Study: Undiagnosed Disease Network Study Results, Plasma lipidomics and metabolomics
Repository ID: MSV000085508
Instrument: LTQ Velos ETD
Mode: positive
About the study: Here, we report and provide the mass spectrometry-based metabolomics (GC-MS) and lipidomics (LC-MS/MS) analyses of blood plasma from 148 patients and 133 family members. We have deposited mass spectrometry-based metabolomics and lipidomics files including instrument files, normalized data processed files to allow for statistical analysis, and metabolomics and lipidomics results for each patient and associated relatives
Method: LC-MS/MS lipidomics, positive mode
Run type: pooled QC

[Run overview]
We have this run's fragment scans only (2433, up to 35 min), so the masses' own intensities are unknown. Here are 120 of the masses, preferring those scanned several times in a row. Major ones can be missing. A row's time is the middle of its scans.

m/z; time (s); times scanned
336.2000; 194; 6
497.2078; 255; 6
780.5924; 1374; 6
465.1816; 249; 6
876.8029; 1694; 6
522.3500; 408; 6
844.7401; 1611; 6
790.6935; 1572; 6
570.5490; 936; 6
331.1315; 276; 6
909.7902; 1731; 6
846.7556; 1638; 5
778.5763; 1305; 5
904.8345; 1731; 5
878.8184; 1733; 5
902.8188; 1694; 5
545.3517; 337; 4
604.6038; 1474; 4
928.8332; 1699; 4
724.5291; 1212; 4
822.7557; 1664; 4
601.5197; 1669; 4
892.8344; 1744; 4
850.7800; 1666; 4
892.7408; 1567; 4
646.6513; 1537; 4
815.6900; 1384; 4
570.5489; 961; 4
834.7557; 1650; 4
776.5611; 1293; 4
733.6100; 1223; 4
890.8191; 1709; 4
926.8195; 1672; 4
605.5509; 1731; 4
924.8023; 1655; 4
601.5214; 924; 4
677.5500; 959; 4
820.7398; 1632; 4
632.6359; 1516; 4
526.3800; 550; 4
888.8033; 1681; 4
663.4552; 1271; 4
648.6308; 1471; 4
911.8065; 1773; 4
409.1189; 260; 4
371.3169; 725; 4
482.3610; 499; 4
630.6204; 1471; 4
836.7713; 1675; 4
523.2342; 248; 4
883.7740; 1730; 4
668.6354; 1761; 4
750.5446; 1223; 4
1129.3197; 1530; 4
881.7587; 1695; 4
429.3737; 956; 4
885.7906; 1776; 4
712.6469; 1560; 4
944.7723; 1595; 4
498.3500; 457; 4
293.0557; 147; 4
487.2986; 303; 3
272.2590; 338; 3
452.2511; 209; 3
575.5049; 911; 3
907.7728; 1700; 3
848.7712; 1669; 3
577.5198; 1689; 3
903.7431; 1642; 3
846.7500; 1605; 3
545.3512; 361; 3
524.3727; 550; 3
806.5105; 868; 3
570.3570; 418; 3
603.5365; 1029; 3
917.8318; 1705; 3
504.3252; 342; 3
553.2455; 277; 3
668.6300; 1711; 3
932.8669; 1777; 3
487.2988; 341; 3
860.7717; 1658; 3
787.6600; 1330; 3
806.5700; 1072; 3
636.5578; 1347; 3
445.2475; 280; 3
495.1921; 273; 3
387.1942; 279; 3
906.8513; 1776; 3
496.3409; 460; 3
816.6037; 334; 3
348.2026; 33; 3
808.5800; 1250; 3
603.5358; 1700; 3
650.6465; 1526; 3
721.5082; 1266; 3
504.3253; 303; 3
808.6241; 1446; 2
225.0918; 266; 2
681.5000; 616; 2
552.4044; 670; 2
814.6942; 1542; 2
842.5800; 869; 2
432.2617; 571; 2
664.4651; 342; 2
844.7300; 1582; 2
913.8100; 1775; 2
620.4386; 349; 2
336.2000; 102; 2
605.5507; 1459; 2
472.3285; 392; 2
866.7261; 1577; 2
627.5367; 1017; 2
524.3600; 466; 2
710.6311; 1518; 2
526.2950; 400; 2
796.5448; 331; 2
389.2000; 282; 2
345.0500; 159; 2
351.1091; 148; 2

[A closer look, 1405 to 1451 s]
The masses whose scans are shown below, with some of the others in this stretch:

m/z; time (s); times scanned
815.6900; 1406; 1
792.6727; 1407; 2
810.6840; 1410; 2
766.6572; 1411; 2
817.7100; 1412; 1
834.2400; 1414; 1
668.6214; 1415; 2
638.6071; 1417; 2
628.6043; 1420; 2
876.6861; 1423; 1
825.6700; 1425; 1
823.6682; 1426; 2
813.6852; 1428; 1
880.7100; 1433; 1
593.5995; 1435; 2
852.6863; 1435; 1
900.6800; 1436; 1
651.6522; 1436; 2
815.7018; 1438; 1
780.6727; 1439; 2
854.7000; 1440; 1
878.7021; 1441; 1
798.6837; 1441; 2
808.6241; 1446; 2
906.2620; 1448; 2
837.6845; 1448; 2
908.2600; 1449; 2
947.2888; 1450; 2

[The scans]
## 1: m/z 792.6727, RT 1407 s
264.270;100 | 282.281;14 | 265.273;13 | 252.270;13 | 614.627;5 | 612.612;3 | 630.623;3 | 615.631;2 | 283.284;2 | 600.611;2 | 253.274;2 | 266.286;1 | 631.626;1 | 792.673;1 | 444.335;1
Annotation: Likely the lipid HexCer 42:2;O2 (C48H91NO8, [M+H-H2O]+).
Annotated peaks:
252.270: C17H34N+
264.270: C18H34N+
282.281: C18H36NO+
614.627: C42H80NO+
792.673: precursor

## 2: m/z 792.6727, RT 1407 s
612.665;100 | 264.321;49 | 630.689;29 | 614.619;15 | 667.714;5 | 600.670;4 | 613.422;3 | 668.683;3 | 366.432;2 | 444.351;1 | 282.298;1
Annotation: Ion formula C48H90NO7+; adduct and structure open. A better scan would help confirm this.

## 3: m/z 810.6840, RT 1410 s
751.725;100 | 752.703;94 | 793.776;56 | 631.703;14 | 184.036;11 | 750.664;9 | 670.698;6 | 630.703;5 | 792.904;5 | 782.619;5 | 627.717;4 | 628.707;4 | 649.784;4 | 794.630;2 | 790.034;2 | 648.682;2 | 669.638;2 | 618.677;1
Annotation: Ion formula probably C48H92NO8+. A better scan would help confirm this. Some main peaks are unassigned, so the spectrum may be mixed.

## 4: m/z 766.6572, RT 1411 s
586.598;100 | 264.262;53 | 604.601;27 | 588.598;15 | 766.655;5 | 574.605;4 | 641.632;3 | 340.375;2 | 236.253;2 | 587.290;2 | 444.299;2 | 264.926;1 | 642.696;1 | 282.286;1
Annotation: Ion formula C46H88NO7+; adduct and structure open. A better scan would help confirm this.

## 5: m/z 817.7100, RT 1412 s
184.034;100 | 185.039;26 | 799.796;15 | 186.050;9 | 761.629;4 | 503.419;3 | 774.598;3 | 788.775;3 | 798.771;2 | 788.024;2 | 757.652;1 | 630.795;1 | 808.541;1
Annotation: Ion formula probably C47H96N2O6P+. The selected precursor is its M+2 isotope peak.

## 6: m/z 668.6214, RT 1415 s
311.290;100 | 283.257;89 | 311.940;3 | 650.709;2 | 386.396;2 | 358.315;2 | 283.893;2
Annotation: Ion formula C41H82NO5+; adduct and structure open. A better scan would help confirm this. Some main peaks are unassigned, so the spectrum may be mixed.

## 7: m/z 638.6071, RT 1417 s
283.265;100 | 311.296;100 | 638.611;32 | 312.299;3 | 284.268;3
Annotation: Ion formula probably C40H80NO4+.
Annotated peaks:
283.265: C18H35O2+
311.296: C20H39O2+
638.611: precursor

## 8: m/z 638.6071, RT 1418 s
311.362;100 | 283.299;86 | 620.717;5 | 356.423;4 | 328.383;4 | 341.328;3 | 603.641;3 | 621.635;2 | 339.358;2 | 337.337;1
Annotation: Ion formula probably C40H80NO4+. A better scan would help confirm this.

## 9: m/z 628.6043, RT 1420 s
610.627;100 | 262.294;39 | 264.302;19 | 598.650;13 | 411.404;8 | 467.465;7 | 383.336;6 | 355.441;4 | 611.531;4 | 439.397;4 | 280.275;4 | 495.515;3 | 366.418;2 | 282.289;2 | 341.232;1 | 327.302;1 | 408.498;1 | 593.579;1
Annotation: Ion formula C42H78NO2+; adduct and structure open. A better scan would help confirm this. Some main peaks are unassigned, so the spectrum may be mixed.

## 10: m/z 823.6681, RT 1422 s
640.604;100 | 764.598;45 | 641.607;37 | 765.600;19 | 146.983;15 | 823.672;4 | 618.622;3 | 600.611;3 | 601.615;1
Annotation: Ion C46H93N2NaO6P+, likely [M+Na]+ of C46H93N2O6P; structure open.
Annotated peaks:
146.983: C2H5NaO4P+
764.598: C43H84NNaO6P+ (loss of C3H9N)
823.672: precursor

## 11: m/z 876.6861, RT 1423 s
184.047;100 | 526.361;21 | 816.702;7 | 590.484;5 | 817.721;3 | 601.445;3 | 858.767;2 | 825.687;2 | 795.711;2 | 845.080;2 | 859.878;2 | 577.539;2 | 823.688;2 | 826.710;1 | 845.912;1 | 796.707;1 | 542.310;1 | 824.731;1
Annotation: Ion formula probably C52H95NO7P+. A better scan would help confirm this.

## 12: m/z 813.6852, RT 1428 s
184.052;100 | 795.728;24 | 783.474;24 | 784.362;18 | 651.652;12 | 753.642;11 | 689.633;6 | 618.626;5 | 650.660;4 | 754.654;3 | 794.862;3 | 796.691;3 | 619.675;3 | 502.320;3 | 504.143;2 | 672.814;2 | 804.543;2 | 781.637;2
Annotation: Likely the lipid SM 42:2;O2 (C47H93N2O6P, [M+H]+). A better scan would help confirm this.
Annotated peaks:
650.660: C46H84N+
689.633: C40H86N2O4P+

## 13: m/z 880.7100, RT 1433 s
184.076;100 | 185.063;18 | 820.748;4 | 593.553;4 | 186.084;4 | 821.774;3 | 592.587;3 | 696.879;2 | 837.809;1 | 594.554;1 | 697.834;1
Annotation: Tentatively the lipid PC O-44:5 (C52H96NO7P, [M+H]+). The selected precursor is its M+2 isotope peak.

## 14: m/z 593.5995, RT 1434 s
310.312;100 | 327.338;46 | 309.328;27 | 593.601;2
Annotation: Likely CCCCCCCCCCCCCCCCCC(=O)NCCNC(=O)CCCCCCCCCCCCCCCCC or a close isomer (C38H76N2O2, [M+H]+). Class: Fatty Acyls.
Annotated peaks:
309.328: C20H41N2+
310.312: C20H40NO+
327.338: C20H43N2O+
593.601: precursor

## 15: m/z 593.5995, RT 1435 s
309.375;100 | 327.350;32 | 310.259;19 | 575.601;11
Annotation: Ion formula probably C38H77N2O2+. A better scan would help confirm this. Some main peaks are unassigned, so the spectrum may be mixed.

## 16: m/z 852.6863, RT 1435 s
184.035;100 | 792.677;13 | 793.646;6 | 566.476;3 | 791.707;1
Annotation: Ion formula probably C50H95NO7P+. A better scan would help confirm this.

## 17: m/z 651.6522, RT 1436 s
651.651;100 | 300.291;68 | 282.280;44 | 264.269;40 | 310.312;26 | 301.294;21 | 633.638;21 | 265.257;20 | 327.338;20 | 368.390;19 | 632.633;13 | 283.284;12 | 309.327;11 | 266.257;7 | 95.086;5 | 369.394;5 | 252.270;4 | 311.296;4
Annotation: Likely inorganic or metal-containing ion. A better scan would help confirm this.

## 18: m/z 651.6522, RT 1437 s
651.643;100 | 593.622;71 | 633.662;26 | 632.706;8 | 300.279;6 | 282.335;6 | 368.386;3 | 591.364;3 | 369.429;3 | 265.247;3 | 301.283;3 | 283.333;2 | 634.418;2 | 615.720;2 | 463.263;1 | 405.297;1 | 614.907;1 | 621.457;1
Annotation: Likely inorganic or metal-containing ion.

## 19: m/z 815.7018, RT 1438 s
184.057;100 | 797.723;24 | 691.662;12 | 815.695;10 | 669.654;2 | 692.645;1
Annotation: Ion formula probably C47H96N2O6P+. Some main peaks are unassigned, so the spectrum may be mixed.

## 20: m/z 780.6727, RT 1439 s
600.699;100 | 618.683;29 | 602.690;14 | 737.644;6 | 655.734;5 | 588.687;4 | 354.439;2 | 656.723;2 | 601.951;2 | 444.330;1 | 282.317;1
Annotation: Ion formula C47H90NO7+; adduct and structure open. A better scan would help confirm this. Some main peaks are unassigned, so the spectrum may be mixed.

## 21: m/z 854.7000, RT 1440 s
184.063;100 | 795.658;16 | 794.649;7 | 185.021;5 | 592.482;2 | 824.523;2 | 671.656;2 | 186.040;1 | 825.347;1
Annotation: Ion formula probably C50H97NO7P+. A better scan would help confirm this.

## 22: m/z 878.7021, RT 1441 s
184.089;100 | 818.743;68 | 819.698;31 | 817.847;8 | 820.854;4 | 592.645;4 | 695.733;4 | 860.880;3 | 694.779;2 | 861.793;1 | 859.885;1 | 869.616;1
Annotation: Likely the lipid PC O-44:5 (C52H96NO7P, [M+H]+). A better scan would help confirm this.

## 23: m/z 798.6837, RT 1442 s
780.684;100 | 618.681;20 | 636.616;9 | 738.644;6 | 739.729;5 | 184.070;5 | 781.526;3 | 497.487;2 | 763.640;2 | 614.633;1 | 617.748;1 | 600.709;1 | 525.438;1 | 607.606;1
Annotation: Ion formula probably C47H92NO8+.

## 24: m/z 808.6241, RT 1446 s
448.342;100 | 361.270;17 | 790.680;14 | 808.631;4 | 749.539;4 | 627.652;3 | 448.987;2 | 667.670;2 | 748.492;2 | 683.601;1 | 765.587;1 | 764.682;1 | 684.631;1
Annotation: Ion formula C47H87NO7P+; adduct and structure open. Class: Glycerophospholipids. A better scan would help confirm this.
Annotated peaks:
448.342: C27H46NO4+
808.631: precursor

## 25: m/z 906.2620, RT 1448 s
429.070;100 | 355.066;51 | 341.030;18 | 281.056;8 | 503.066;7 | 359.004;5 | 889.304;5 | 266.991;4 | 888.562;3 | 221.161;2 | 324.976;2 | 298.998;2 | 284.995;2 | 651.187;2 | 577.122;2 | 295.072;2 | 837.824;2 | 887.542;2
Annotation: Likely siloxane background ion. A better scan would help confirm this.

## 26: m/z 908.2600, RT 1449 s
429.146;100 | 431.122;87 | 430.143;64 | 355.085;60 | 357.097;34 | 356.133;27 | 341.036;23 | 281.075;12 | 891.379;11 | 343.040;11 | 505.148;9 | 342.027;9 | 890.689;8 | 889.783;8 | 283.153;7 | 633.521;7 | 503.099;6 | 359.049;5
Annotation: Likely siloxane background ion. A better scan would help confirm this.

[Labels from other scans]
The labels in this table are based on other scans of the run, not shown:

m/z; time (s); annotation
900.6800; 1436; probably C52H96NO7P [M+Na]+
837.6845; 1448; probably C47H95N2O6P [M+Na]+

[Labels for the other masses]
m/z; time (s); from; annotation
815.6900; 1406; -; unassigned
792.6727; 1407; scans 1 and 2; likely HexCer 42:2;O2, C48H91NO8 [M+H-H2O]+
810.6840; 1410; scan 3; tentatively C48H92NO8+ (the spectrum may be mixed)
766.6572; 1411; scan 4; probably C46H88NO7+
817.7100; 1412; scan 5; perhaps an isotope peak of C47H96N2O6P+
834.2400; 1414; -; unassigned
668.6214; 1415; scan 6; probably C41H82NO5+ (the spectrum may be mixed)
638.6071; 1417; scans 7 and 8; tentatively C40H80NO4+
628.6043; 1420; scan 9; probably C42H78NO2+ (the spectrum may be mixed)
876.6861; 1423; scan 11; tentatively C52H95NO7P+
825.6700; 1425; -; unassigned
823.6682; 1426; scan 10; probably C46H93N2O6P [M+Na]+
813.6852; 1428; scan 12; likely SM 42:2;O2, C47H93N2O6P [M+H]+
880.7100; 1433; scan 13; perhaps an isotope peak of C52H97NO7P+
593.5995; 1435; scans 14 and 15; likely CCCCCCCCCCCCCCCCCC(=O)NCCNC(=O)CCCCCCCCCCCCCCCCC or an isomer, C38H76N2O2 [M+H]+, usually a lab contaminant
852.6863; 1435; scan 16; tentatively C50H95NO7P+
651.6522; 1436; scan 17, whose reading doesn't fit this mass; unassigned
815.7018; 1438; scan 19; tentatively C47H96N2O6P+ (the spectrum may be mixed)
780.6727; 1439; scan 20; probably C47H90NO7+ (the spectrum may be mixed)
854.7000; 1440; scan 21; tentatively C50H97NO7P+
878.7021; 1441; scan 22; likely PC O-44:5, C52H96NO7P [M+H]+
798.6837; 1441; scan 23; tentatively C47H92NO8+
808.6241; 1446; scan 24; probably C47H87NO7P+
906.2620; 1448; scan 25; probably a siloxane background ion
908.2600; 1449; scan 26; probably a siloxane background ion
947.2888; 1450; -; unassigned